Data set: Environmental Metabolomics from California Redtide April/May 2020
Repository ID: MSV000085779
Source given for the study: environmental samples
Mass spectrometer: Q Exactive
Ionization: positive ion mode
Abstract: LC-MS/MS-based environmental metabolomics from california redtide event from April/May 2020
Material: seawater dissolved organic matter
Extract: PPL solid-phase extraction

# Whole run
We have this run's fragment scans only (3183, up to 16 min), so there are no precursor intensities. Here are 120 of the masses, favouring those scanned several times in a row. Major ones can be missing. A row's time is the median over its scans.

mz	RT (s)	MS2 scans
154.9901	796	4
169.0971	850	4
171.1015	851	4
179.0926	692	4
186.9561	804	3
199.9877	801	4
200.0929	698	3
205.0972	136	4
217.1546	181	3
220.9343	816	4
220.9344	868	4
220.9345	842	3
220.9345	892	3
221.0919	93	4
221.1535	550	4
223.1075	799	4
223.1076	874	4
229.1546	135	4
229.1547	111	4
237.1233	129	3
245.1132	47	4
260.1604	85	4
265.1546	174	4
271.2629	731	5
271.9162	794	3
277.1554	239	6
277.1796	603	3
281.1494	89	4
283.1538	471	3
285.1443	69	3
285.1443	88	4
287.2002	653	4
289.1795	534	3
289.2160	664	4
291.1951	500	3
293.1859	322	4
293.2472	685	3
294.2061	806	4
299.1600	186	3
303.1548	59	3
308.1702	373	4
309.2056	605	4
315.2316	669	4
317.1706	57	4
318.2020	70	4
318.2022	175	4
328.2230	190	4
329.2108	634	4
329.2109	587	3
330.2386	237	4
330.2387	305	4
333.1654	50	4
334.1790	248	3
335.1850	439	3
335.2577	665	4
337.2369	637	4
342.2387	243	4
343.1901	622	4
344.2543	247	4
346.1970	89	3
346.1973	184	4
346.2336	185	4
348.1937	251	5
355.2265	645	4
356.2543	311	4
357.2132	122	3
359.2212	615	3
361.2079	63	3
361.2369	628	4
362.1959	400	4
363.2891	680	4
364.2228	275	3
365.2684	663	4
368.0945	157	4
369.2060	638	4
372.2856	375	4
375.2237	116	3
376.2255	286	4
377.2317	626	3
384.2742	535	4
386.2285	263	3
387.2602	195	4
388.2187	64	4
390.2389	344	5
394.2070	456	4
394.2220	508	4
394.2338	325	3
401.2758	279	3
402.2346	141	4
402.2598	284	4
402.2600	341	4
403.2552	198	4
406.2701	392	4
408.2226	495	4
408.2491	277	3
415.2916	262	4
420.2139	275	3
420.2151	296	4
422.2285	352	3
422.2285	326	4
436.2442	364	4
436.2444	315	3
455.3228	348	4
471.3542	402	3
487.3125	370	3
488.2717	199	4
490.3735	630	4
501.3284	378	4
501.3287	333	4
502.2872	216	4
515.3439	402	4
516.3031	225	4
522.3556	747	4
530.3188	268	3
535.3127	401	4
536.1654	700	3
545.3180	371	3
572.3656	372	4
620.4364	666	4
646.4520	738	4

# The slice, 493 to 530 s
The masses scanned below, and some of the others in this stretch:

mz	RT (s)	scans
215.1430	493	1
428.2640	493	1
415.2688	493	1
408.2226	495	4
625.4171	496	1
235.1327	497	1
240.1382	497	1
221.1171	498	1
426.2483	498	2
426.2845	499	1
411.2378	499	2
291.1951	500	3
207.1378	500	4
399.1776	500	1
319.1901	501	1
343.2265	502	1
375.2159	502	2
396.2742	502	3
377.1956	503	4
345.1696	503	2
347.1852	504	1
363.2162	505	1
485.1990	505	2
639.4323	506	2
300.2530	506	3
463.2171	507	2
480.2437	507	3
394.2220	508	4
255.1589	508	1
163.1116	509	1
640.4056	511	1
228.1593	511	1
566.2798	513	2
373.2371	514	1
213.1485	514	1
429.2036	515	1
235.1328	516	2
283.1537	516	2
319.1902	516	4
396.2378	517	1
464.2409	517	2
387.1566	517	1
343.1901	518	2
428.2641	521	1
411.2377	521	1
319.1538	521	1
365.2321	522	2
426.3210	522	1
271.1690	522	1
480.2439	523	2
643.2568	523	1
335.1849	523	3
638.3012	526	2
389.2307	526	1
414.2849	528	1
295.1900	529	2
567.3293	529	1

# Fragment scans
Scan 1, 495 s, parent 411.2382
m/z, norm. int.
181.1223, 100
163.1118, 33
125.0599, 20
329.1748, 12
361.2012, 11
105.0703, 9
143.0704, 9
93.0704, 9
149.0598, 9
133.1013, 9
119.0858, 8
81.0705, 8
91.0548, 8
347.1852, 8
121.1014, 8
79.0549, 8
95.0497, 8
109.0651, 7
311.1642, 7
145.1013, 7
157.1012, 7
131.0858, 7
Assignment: Likely formula C22H34O7 ([M+H]+, ion C22H35O7+). (p = 0.88).
Peak formulas, by exact mass:
m/z 361.2012 C21H29O5+
m/z 347.1852 C20H27O5+
m/z 329.1748 C20H25O4+
m/z 311.1642 C20H23O3+
m/z 181.1223 C11H17O2+
m/z 163.1118 C11H15O+
m/z 157.1012 C12H13+
m/z 149.0598 C9H9O2+
m/z 145.1013 C11H13+
m/z 143.0704 C7H11O3+
m/z 133.1013 C10H13+
m/z 131.0858 C10H11+
m/z 125.0599 C7H9O2+
m/z 121.1014 C9H13+
m/z 119.0858 C9H11+
m/z 109.0651 C7H9O+
m/z 105.0703 C8H9+
m/z 95.0497 C6H7O+
m/z 93.0704 C7H9+
m/z 91.0548 C7H7+
m/z 81.0705 C6H9+
m/z 79.0549 C6H7+

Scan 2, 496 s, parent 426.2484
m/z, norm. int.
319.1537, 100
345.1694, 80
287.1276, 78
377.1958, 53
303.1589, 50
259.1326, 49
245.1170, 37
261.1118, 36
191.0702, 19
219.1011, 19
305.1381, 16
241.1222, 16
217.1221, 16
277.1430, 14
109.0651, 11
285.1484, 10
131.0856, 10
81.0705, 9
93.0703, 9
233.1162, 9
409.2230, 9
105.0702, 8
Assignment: Likely formula C22H32O7 ([M+NH4]+, ion C22H36NO7+). Much of the strong signal is not assigned to this ion.

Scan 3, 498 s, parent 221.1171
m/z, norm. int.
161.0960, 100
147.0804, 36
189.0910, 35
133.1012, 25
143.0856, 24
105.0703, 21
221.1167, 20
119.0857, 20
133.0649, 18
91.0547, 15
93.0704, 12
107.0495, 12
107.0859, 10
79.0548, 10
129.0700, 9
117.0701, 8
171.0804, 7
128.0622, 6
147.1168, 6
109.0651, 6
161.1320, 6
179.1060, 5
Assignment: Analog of Methyl jasmonate (CCC=CCC1C(=O)CCC1CC(=O)OC); mass difference -4.0313, -H4. That gives C13H16O3 ([M+H]+). The scaffold is a hypothesis.
Peak formulas, by exact mass:
m/z 221.1167 precursor
m/z 189.0910 C12H13O2+
m/z 171.0804 C12H11O+
m/z 161.0960 C11H13O+
m/z 147.1168 C11H15+
m/z 147.0804 C10H11O+
m/z 143.0856 C11H11+
m/z 133.1012 C10H13+
m/z 129.0700 C10H9+
m/z 119.0857 C9H11+
m/z 117.0701 C9H9+
m/z 109.0651 C7H9O+
m/z 107.0859 C8H11+
m/z 107.0495 C7H7O+
m/z 105.0703 C8H9+
m/z 93.0704 C7H9+
m/z 91.0547 C7H7+
m/z 79.0548 C6H7+

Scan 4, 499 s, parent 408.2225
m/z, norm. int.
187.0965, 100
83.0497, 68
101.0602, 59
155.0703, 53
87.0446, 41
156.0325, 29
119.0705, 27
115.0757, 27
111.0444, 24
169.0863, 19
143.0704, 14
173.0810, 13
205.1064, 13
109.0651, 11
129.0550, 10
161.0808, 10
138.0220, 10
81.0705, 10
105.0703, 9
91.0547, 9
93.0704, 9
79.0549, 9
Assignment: Likely formula C18H30O9 ([M+NH4]+, ion C18H34NO9+). (p = 0.78).
Peak formulas, by exact mass:
m/z 205.1064 C9H17O5+
m/z 187.0965 C9H15O4+
m/z 173.0810 C8H13O4+
m/z 169.0863 C9H13O3+
m/z 161.0808 C7H13O4+
m/z 155.0703 C8H11O3+
m/z 143.0704 C7H11O3+
m/z 129.0550 C6H9O3+
m/z 119.0705 C5H11O3+
m/z 115.0757 C6H11O2+
m/z 111.0444 C6H7O2+
m/z 109.0651 C7H9O+
m/z 105.0703 C8H9+
m/z 101.0602 C5H9O2+
m/z 93.0704 C7H9+
m/z 91.0547 C7H7+
m/z 87.0446 C4H7O2+
m/z 83.0497 C5H7O+
m/z 81.0705 C6H9+
m/z 79.0549 C6H7+

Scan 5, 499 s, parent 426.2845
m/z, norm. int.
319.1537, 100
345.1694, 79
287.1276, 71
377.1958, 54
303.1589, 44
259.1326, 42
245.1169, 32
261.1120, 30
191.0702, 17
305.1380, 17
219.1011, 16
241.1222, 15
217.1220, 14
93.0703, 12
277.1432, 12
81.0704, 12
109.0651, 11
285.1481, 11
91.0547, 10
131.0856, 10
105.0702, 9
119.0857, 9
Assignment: Ion formula probably C23H40NO6+. Much of the strong signal is not assigned to this ion.

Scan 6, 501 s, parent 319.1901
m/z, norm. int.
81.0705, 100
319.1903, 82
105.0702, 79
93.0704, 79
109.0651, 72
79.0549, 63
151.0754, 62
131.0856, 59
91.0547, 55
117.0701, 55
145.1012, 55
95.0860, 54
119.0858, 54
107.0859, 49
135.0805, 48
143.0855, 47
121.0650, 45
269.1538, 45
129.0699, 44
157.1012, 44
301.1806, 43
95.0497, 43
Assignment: Likely formula C19H26O4 ([M+H]+, ion C19H27O4+). (p = 0.84).
Peak formulas, by exact mass:
m/z 319.1903 precursor
m/z 301.1806 C19H25O3+
m/z 269.1538 C18H21O2+
m/z 157.1012 C12H13+
m/z 151.0754 C9H11O2+
m/z 145.1012 C11H13+
m/z 143.0855 C11H11+
m/z 135.0805 C9H11O+
m/z 131.0856 C10H11+
m/z 129.0699 C10H9+
m/z 121.0650 C8H9O+
m/z 119.0858 C9H11+
m/z 117.0701 C9H9+
m/z 109.0651 C7H9O+
m/z 107.0859 C8H11+
m/z 105.0702 C8H9+
m/z 95.0860 C7H11+
m/z 95.0497 C6H7O+
m/z 93.0704 C7H9+
m/z 91.0547 C7H7+
m/z 81.0705 C6H9+
m/z 79.0549 C6H7+

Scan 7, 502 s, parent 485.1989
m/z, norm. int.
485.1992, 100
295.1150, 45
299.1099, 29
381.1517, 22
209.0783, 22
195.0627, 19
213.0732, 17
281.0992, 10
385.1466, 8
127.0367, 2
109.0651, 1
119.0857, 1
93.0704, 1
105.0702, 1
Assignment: Likely formula C21H34O11 ([M+Na]+, ion C21H34NaO11+). (p = 1.00). Class: Carboxylic acids and derivatives.
Peak formulas, by exact mass:
m/z 485.1992 precursor
m/z 385.1466 C16H26NaO9+
m/z 381.1517 C17H26NaO8+
m/z 299.1099 C12H20NaO7+
m/z 295.1150 C13H20NaO6+
m/z 281.0992 C12H18NaO6+
m/z 213.0732 C8H14NaO5+
m/z 209.0783 C9H14NaO4+
m/z 195.0627 C8H12NaO4+
Structure candidates for C21H34O11 [M+Na]+, most likely first:
COC(=O)CC(C)OC(=O)CC(C)OC(=O)CC(C)OC(=O)CC(C)OC(=O)CC(C)O (in silico) 0.23
other 0.77

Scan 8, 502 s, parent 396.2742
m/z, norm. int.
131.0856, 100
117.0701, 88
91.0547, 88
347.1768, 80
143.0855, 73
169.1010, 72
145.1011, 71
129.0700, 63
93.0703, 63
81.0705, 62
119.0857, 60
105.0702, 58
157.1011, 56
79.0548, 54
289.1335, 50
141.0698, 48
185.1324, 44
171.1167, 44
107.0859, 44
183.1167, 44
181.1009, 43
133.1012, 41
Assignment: Likely formula C22H34O5 ([M+NH4]+, ion C22H38NO5+). (p = 0.89).
Peak formulas, by exact mass:
m/z 185.1324 C14H17+
m/z 183.1167 C14H15+
m/z 181.1009 C14H13+
m/z 171.1167 C13H15+
m/z 169.1010 C13H13+
m/z 157.1011 C12H13+
m/z 145.1011 C11H13+
m/z 143.0855 C11H11+
m/z 141.0698 C11H9+
m/z 133.1012 C10H13+
m/z 131.0856 C10H11+
m/z 129.0700 C10H9+
m/z 119.0857 C9H11+
m/z 117.0701 C9H9+
m/z 107.0859 C8H11+
m/z 105.0702 C8H9+
m/z 93.0703 C7H9+
m/z 91.0547 C7H7+
m/z 81.0705 C6H9+
m/z 79.0548 C6H7+

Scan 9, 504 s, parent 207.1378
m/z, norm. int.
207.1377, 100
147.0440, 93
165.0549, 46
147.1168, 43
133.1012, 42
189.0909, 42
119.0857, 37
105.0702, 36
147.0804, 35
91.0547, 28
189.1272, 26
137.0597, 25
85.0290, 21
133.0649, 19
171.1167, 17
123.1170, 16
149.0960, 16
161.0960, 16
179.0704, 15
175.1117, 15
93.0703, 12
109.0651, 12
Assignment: The ion is C13H19O2+. (p = 1.00).
Peak formulas, by exact mass:
m/z 207.1377 precursor
m/z 189.1272 C13H17O+
m/z 175.1117 C12H15O+
m/z 171.1167 C13H15+
m/z 161.0960 C11H13O+
m/z 149.0960 C10H13O+
m/z 147.1168 C11H15+
m/z 147.0804 C10H11O+
m/z 137.0597 C8H9O2+
m/z 133.1012 C10H13+
m/z 133.0649 C9H9O+
m/z 123.1170 C9H15+
m/z 119.0857 C9H11+
m/z 109.0651 C7H9O+
m/z 105.0702 C8H9+
m/z 93.0703 C7H9+
m/z 91.0547 C7H7+
m/z 85.0290 C4H5O2+

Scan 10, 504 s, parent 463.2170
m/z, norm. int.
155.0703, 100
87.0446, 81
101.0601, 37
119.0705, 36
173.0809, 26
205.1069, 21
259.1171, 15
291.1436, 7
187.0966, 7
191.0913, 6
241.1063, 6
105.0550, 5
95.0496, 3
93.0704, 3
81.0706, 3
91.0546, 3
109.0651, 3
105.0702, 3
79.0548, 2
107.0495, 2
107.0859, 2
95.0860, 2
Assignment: Appears at about the same time as scan 7, and the two masses fit one molecule, C21H34O11, as [M+Na]+ there and [M+H]+ here. That would make the ion C21H35O11+.
Peak formulas, by exact mass:
m/z 291.1436 C13H23O7+
m/z 259.1171 C12H19O6+
m/z 205.1069 C9H17O5+
m/z 191.0913 C8H15O5+
m/z 187.0966 C9H15O4+
m/z 173.0809 C8H13O4+
m/z 155.0703 C8H11O3+
m/z 119.0705 C5H11O3+
m/z 105.0550 C4H9O3+
m/z 101.0601 C5H9O2+
m/z 87.0446 C4H7O2+

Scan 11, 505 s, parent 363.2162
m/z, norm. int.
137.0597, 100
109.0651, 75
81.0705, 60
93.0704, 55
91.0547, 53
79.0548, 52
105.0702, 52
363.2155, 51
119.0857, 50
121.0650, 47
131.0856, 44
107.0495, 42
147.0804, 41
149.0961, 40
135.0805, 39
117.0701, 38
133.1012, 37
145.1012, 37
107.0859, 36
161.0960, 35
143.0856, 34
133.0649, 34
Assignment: Likely formula C21H30O5 ([M+H]+, ion C21H31O5+). (p = 0.75).
Peak formulas, by exact mass:
m/z 363.2155 precursor
m/z 161.0960 C11H13O+
m/z 149.0961 C10H13O+
m/z 147.0804 C10H11O+
m/z 145.1012 C11H13+
m/z 143.0856 C11H11+
m/z 137.0597 C8H9O2+
m/z 135.0805 C9H11O+
m/z 133.1012 C10H13+
m/z 133.0649 C9H9O+
m/z 131.0856 C10H11+
m/z 121.0650 C8H9O+
m/z 119.0857 C9H11+
m/z 117.0701 C9H9+
m/z 109.0651 C7H9O+
m/z 107.0859 C8H11+
m/z 107.0495 C7H7O+
m/z 105.0702 C8H9+
m/z 93.0704 C7H9+
m/z 91.0547 C7H7+
m/z 81.0705 C6H9+
m/z 79.0548 C6H7+

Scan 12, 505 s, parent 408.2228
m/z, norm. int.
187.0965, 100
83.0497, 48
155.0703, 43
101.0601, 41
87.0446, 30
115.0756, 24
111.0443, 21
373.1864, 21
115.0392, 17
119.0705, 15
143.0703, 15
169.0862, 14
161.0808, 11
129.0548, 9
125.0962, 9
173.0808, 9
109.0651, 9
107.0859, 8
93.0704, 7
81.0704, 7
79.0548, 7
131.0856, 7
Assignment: Likely formula C18H30O9 ([M+NH4]+, ion C18H34NO9+). (p = 0.79).
Peak formulas, by exact mass:
m/z 373.1864 C18H29O8+
m/z 187.0965 C9H15O4+
m/z 173.0808 C8H13O4+
m/z 169.0862 C9H13O3+
m/z 161.0808 C7H13O4+
m/z 155.0703 C8H11O3+
m/z 143.0703 C7H11O3+
m/z 131.0856 C10H11+
m/z 129.0548 C6H9O3+
m/z 125.0962 C8H13O+
m/z 119.0705 C5H11O3+
m/z 115.0756 C6H11O2+
m/z 115.0392 C5H7O3+
m/z 111.0443 C6H7O2+
m/z 109.0651 C7H9O+
m/z 107.0859 C8H11+
m/z 101.0601 C5H9O2+
m/z 93.0704 C7H9+
m/z 87.0446 C4H7O2+
m/z 83.0497 C5H7O+
m/z 81.0704 C6H9+
m/z 79.0548 C6H7+

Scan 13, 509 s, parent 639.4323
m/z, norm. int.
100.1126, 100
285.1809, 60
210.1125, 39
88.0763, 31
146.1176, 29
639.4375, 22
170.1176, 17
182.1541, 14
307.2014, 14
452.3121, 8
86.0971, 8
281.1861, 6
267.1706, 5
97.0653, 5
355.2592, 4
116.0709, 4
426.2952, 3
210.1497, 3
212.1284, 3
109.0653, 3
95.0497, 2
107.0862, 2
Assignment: Likely formula C33H58N4O8 ([M+H]+, ion C33H59N4O8+). (p = 0.91). Class: Peptidomimetics.
Peak formulas, by exact mass:
m/z 639.4375 precursor
m/z 452.3121 C24H42N3O5+
m/z 355.2592 C19H35N2O4+
m/z 307.2014 C17H27N2O3+
m/z 285.1809 C14H25N2O4+
m/z 281.1861 C15H25N2O3+
m/z 267.1706 C14H23N2O3+
m/z 210.1125 C11H16NO3+
m/z 182.1541 C11H20NO+
m/z 170.1176 C9H16NO2+
m/z 146.1176 C7H16NO2+
m/z 116.0709 C5H10NO2+
m/z 100.1126 C6H14N+
m/z 97.0653 C6H9O+
m/z 88.0763 C4H10NO+
m/z 86.0971 C5H12N+

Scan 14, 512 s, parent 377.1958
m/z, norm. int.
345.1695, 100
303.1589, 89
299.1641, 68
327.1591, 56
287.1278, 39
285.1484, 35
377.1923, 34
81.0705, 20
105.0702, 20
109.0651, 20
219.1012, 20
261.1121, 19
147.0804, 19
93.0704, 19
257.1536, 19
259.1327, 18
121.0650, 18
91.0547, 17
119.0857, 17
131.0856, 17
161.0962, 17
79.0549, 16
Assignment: Likely formula C21H28O6 ([M+H]+, ion C21H29O6+). (p = 0.85).
Peak formulas, by exact mass:
m/z 377.1923 precursor
m/z 345.1695 C20H25O5+
m/z 327.1591 C20H23O4+
m/z 303.1589 C18H23O4+
m/z 299.1641 C19H23O3+
m/z 287.1278 C17H19O4+
m/z 285.1484 C18H21O3+
m/z 261.1121 C15H17O4+
m/z 259.1327 C16H19O3+
m/z 257.1536 C17H21O2+
m/z 219.1012 C13H15O3+
m/z 161.0962 C11H13O+
m/z 147.0804 C10H11O+
m/z 131.0856 C10H11+
m/z 121.0650 C8H9O+
m/z 119.0857 C9H11+
m/z 109.0651 C7H9O+
m/z 105.0702 C8H9+
m/z 93.0704 C7H9+
m/z 91.0547 C7H7+
m/z 81.0705 C6H9+
m/z 79.0549 C6H7+

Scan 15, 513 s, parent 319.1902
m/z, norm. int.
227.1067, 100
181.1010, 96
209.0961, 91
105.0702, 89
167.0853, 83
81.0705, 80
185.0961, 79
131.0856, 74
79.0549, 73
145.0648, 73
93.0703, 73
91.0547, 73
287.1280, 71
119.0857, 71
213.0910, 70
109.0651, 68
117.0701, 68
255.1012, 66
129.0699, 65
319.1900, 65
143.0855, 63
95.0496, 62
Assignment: The ion is C19H27O4+. (p = 1.00).
Peak formulas, by exact mass:
m/z 319.1900 precursor
m/z 185.0961 C13H13O+
m/z 167.0853 C13H11+
m/z 145.0648 C10H9O+
m/z 143.0855 C11H11+
m/z 131.0856 C10H11+
m/z 129.0699 C10H9+
m/z 119.0857 C9H11+
m/z 117.0701 C9H9+
m/z 109.0651 C7H9O+
m/z 105.0702 C8H9+
m/z 95.0496 C6H7O+
m/z 93.0703 C7H9+
m/z 91.0547 C7H7+
m/z 81.0705 C6H9+
m/z 79.0549 C6H7+

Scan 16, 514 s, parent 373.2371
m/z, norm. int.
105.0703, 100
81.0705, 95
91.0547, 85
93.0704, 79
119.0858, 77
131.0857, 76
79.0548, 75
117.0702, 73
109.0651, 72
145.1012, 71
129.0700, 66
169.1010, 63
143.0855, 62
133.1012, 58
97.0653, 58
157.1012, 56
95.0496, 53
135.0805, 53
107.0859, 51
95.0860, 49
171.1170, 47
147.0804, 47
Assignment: Tentatively Prorenoate, CC12CCC(=O)C=C1C1CC1C1C2CCC2(C)C1CCC2(O)CCC(=O)O or a related isomer (C23H32O4, [M+H]+). (p = 0.50).
Peak formulas, by exact mass:
m/z 171.1170 C13H15+
m/z 169.1010 C13H13+
m/z 157.1012 C12H13+
m/z 147.0804 C10H11O+
m/z 145.1012 C11H13+
m/z 143.0855 C11H11+
m/z 135.0805 C9H11O+
m/z 133.1012 C10H13+
m/z 131.0857 C10H11+
m/z 129.0700 C10H9+
m/z 119.0858 C9H11+
m/z 117.0702 C9H9+
m/z 109.0651 C7H9O+
m/z 107.0859 C8H11+
m/z 105.0703 C8H9+
m/z 97.0653 C6H9O+
m/z 95.0860 C7H11+
m/z 95.0496 C6H7O+
m/z 93.0704 C7H9+
m/z 91.0547 C7H7+
m/z 81.0705 C6H9+
m/z 79.0548 C6H7+
Structure candidates for C23H32O4 [M+H]+, most likely first:
Prorenoate, CC12CCC(=O)C=C1C1CC1C1C2CCC2(C)C1CCC2(O)CCC(=O)O 0.16
CCC=CCC(O)C=CC=CCC=CC=CC(C=O)CC=CCCOC=O 0.06
other 0.78

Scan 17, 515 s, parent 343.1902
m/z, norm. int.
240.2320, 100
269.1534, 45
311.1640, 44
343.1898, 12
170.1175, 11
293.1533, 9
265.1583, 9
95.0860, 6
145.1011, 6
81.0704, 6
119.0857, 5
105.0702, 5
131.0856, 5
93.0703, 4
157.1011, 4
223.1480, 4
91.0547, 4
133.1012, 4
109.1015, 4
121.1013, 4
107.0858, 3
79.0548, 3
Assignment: Ion formula probably C21H27O4+. Much of the strong signal is not assigned to this ion.

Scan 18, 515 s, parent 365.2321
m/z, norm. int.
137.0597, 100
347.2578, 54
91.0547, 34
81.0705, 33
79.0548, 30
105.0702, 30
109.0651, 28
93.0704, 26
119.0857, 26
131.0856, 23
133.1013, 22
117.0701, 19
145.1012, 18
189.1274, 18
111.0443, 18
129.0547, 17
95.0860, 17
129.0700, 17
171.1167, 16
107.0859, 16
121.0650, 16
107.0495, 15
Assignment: Likely formula C21H32O5 ([M+H]+, ion C21H33O5+). (p = 0.90).
Peak formulas, by exact mass:
m/z 189.1274 C13H17O+
m/z 171.1167 C13H15+
m/z 145.1012 C11H13+
m/z 137.0597 C8H9O2+
m/z 133.1013 C10H13+
m/z 131.0856 C10H11+
m/z 129.0700 C10H9+
m/z 129.0547 C6H9O3+
m/z 121.0650 C8H9O+
m/z 119.0857 C9H11+
m/z 117.0701 C9H9+
m/z 111.0443 C6H7O2+
m/z 109.0651 C7H9O+
m/z 107.0859 C8H11+
m/z 107.0495 C7H7O+
m/z 105.0702 C8H9+
m/z 95.0860 C7H11+
m/z 93.0704 C7H9+
m/z 91.0547 C7H7+
m/z 81.0705 C6H9+
m/z 79.0548 C6H7+

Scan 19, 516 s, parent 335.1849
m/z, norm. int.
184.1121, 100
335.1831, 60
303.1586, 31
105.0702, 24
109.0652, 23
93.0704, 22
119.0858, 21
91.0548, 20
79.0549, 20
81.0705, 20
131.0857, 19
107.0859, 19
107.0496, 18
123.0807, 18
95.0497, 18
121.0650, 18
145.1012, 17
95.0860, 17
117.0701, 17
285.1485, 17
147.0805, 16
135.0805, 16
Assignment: Losses from the precursor: CH4O to 303.1586. Low-mass fragments fit 145.1012 C11H13+, 135.0805 C9H11O+, 131.0857 C10H11+, 123.0807 C8H11O+, 121.0650 C8H9O+, 119.0858 C9H11+, 117.0701 C9H9+, 109.0652 C7H9O+, 107.0859 C8H11+, 107.0496 C7H7O+, 105.0702 C8H9+, 95.0860 C7H11+, 95.0497 C6H7O+, 93.0704 C7H9+, 91.0548 C7H7+. Often a marker: 91.0548 (benzyl or tropylium); isomers are possible. No formula scored well. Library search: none.

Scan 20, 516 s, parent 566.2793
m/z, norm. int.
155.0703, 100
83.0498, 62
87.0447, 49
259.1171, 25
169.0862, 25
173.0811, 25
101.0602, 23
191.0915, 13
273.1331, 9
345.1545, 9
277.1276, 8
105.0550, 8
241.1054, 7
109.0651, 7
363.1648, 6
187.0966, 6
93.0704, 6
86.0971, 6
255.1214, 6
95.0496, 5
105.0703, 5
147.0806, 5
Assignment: Likely formula C25H40O13 ([M+NH4]+, ion C25H44NO13+). (p = 0.97). Class: Carboxylic acids and derivatives.
Peak formulas, by exact mass:
m/z 363.1648 C16H27O9+
m/z 345.1545 C16H25O8+
m/z 277.1276 C12H21O7+
m/z 273.1331 C13H21O6+
m/z 259.1171 C12H19O6+
m/z 191.0915 C8H15O5+
m/z 187.0966 C9H15O4+
m/z 173.0811 C8H13O4+
m/z 169.0862 C9H13O3+
m/z 155.0703 C8H11O3+
m/z 147.0806 C10H11O+
m/z 109.0651 C7H9O+
m/z 105.0703 C8H9+
m/z 105.0550 C4H9O3+
m/z 101.0602 C5H9O2+
m/z 95.0496 C6H7O+
m/z 93.0704 C7H9+
m/z 87.0447 C4H7O2+
m/z 83.0498 C5H7O+

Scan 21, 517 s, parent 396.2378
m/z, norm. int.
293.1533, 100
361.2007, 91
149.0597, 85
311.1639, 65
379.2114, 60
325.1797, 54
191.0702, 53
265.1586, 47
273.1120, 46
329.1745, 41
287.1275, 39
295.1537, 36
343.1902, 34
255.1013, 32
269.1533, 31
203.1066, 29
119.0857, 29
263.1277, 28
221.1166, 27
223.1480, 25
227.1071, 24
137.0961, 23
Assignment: Likely formula C21H30O6 ([M+NH4]+, ion C21H34NO6+). (p = 0.99).
Peak formulas, by exact mass:
m/z 379.2114 C21H31O6+
m/z 361.2007 C21H29O5+
m/z 343.1902 C21H27O4+
m/z 329.1745 C20H25O4+
m/z 325.1797 C21H25O3+
m/z 311.1639 C20H23O3+
m/z 295.1537 C16H23O5+
m/z 293.1533 C20H21O2+
m/z 269.1533 C18H21O2+
m/z 265.1586 C19H21O+
m/z 263.1277 C15H19O4+
m/z 221.1166 C13H17O3+
m/z 203.1066 C13H15O2+
m/z 191.0702 C11H11O3+
m/z 149.0597 C9H9O2+
m/z 137.0961 C9H13O+
m/z 119.0857 C9H11+

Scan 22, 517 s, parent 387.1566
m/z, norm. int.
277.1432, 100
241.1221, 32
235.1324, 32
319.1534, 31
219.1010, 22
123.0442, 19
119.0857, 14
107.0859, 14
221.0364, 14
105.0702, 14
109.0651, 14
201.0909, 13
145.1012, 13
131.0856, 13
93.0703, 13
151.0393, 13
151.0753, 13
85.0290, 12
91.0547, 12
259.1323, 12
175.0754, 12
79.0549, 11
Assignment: Low-mass fragments fit 145.1012 C11H13+, 131.0856 C10H11+, 123.0442 C7H7O2+, 119.0857 C9H11+, 109.0651 C7H9O+, 107.0859 C8H11+, 105.0702 C8H9+, 93.0703 C7H9+, 91.0547 C7H7+, 85.0290 C4H5O2+. No formula scored well. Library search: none.

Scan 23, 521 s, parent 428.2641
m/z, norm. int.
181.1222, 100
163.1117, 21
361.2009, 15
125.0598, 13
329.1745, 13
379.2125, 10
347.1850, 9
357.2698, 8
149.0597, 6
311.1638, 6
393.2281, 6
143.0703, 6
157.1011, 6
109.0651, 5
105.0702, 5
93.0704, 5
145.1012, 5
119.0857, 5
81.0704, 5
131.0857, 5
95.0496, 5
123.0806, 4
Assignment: Likely formula C22H34O7 ([M+NH4]+, ion C22H38NO7+). (p = 0.97).
Peak formulas, by exact mass:
m/z 393.2281 C22H33O6+
m/z 379.2125 C21H31O6+
m/z 361.2009 C21H29O5+
m/z 347.1850 C20H27O5+
m/z 329.1745 C20H25O4+
m/z 311.1638 C20H23O3+
m/z 181.1222 C11H17O2+
m/z 163.1117 C11H15O+
m/z 157.1011 C12H13+
m/z 149.0597 C9H9O2+
m/z 145.1012 C11H13+
m/z 143.0703 C7H11O3+
m/z 131.0857 C10H11+
m/z 125.0598 C7H9O2+
m/z 123.0806 C8H11O+
m/z 119.0857 C9H11+
m/z 109.0651 C7H9O+
m/z 105.0702 C8H9+
m/z 95.0496 C6H7O+
m/z 93.0704 C7H9+
m/z 81.0704 C6H9+

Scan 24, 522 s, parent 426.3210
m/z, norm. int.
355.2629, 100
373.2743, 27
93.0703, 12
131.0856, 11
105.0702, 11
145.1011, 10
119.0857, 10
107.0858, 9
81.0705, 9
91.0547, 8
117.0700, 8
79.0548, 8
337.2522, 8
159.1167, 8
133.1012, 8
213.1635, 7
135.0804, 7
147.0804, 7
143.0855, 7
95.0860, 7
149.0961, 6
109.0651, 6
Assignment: C24H40O5, [M+NH4]+: cholic acid or an isomer (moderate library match). CC(CCC(=O)O)C1CCC2C3C(O)CC4CC(O)CCC4(C)C3CC(O)C12C.
Peak formulas, by exact mass:
m/z 373.2743 C24H37O3+
m/z 355.2629 C24H35O2+
m/z 337.2522 C24H33O+
m/z 213.1635 C16H21+
m/z 159.1167 C12H15+
m/z 145.1011 C11H13+
m/z 143.0855 C11H11+
m/z 133.1012 C10H13+
m/z 131.0856 C10H11+
m/z 119.0857 C9H11+
m/z 107.0858 C8H11+
m/z 105.0702 C8H9+
m/z 95.0860 C7H11+
m/z 93.0703 C7H9+
m/z 91.0547 C7H7+
m/z 81.0705 C6H9+
m/z 79.0548 C6H7+

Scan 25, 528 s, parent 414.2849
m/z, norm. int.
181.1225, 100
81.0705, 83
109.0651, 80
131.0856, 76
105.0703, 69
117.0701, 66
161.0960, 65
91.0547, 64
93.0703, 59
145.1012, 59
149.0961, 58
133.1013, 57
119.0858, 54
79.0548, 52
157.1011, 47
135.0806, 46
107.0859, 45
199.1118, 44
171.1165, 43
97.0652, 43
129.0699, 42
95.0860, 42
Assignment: Likely formula C22H36O6 ([M+NH4]+, ion C22H40NO6+). (p = 0.93).
Peak formulas, by exact mass:
m/z 199.1118 C14H15O+
m/z 181.1225 C11H17O2+
m/z 171.1165 C13H15+
m/z 161.0960 C11H13O+
m/z 157.1011 C12H13+
m/z 149.0961 C10H13O+
m/z 145.1012 C11H13+
m/z 135.0806 C9H11O+
m/z 133.1013 C10H13+
m/z 131.0856 C10H11+
m/z 129.0699 C10H9+
m/z 119.0858 C9H11+
m/z 117.0701 C9H9+
m/z 109.0651 C7H9O+
m/z 107.0859 C8H11+
m/z 105.0703 C8H9+
m/z 97.0652 C6H9O+
m/z 95.0860 C7H11+
m/z 93.0703 C7H9+
m/z 91.0547 C7H7+
m/z 81.0705 C6H9+
m/z 79.0548 C6H7+

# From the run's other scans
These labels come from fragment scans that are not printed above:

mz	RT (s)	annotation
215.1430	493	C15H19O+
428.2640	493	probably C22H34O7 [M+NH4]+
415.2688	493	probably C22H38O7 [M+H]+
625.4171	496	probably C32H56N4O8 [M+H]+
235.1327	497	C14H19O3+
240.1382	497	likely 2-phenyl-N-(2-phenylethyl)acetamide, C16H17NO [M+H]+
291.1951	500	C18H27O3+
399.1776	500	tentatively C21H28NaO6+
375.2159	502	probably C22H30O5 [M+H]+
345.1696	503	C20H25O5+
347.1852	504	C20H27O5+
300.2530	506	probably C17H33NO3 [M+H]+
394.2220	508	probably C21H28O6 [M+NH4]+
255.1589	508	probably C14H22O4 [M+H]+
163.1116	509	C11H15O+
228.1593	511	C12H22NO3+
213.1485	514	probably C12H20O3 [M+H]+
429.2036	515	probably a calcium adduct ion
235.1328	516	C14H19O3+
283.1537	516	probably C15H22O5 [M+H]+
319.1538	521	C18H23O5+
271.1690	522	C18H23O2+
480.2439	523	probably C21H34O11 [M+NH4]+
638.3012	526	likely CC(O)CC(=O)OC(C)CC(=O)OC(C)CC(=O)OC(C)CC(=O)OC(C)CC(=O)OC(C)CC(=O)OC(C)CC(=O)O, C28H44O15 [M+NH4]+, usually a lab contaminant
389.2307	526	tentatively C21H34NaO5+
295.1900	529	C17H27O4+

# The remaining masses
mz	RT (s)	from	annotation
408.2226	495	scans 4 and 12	probably C18H30O9 [M+NH4]+
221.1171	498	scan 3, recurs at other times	probably C13H16O3 [M+H]+ (perhaps background, or a peak's tail)
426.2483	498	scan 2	probably C22H32O7 [M+NH4]+ (the spectrum may be mixed)
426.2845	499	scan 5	tentatively C23H40NO6+ (the spectrum may be mixed)
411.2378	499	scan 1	probably C22H34O7 [M+H]+
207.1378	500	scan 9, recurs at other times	C13H19O2+ (perhaps background, or a peak's tail)
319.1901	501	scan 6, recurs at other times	probably C19H26O4 [M+H]+ (perhaps background, or a peak's tail)
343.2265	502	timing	probably [M+H-2H2O]+ of the molecule that gives 396.2742 (C22H34O5)
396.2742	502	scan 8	probably C22H34O5 [M+NH4]+
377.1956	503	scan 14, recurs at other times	probably C21H28O6 [M+H]+ (perhaps background, or a peak's tail)
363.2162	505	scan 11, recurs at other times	probably C21H30O5 [M+H]+ (perhaps background, or a peak's tail)
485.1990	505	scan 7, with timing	probably [M+Na]+ of the molecule that gives 463.2171 (C21H34O11)
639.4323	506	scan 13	probably C33H58N4O8 [M+H]+
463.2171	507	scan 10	probably C21H34O11 [M+H]+
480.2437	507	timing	probably [M+NH4]+ of the molecule that gives 463.2171 (C21H34O11)
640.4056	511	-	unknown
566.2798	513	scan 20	probably C25H40O13 [M+NH4]+
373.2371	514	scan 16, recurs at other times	tentatively Prorenoate or an isomer, C23H32O4 [M+H]+ (perhaps background, or a peak's tail)
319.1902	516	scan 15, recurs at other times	C19H27O4+ (perhaps background, or a peak's tail)
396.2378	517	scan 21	probably C21H30O6 [M+NH4]+
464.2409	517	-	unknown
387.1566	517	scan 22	unknown
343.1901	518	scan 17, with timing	probably [M+H-2H2O]+ of the molecule that gives 396.2378 (C21H30O6)
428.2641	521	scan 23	probably C22H34O7 [M+NH4]+
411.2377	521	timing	probably [M+H]+ of the molecule that gives 428.2641 (C22H34O7)
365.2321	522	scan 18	probably C21H32O5 [M+H]+
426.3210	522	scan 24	tentatively cholic acid or an isomer, C24H40O5 [M+NH4]+
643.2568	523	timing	probably [M+Na]+ of the molecule that gives 638.3012 (C28H44O15), usually a lab contaminant
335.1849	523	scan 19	unknown
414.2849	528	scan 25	probably C22H36O6 [M+NH4]+
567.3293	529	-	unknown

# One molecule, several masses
- At 502 s, 2 masses probably come from one molecule, C22H34O5: 396.2742 [M+NH4]+ and 343.2265 [M+H-2H2O]+.
- At 507 s, 3 masses probably come from one molecule, C21H34O11: 463.2171 [M+H]+, 485.1990 [M+Na]+ and 480.2437 [M+NH4]+.
- At 517 s, 2 masses probably come from one molecule, C21H30O6: 396.2378 [M+NH4]+ and 343.1901 [M+H-2H2O]+.
- At 521 s, 2 masses probably come from one molecule, C22H34O7: 428.2641 [M+NH4]+ and 411.2377 [M+H]+.
- At 526 s, 2 masses probably come from one molecule, likely CC(O)CC(=O)OC(C)CC(=O)OC(C)CC(=O)OC(C)CC(=O)OC(C)CC(=O)OC(C)CC(=O)OC(C)CC(=O)O (C28H44O15), usually a lab contaminant: 638.3012 [M+NH4]+ and 643.2568 [M+Na]+.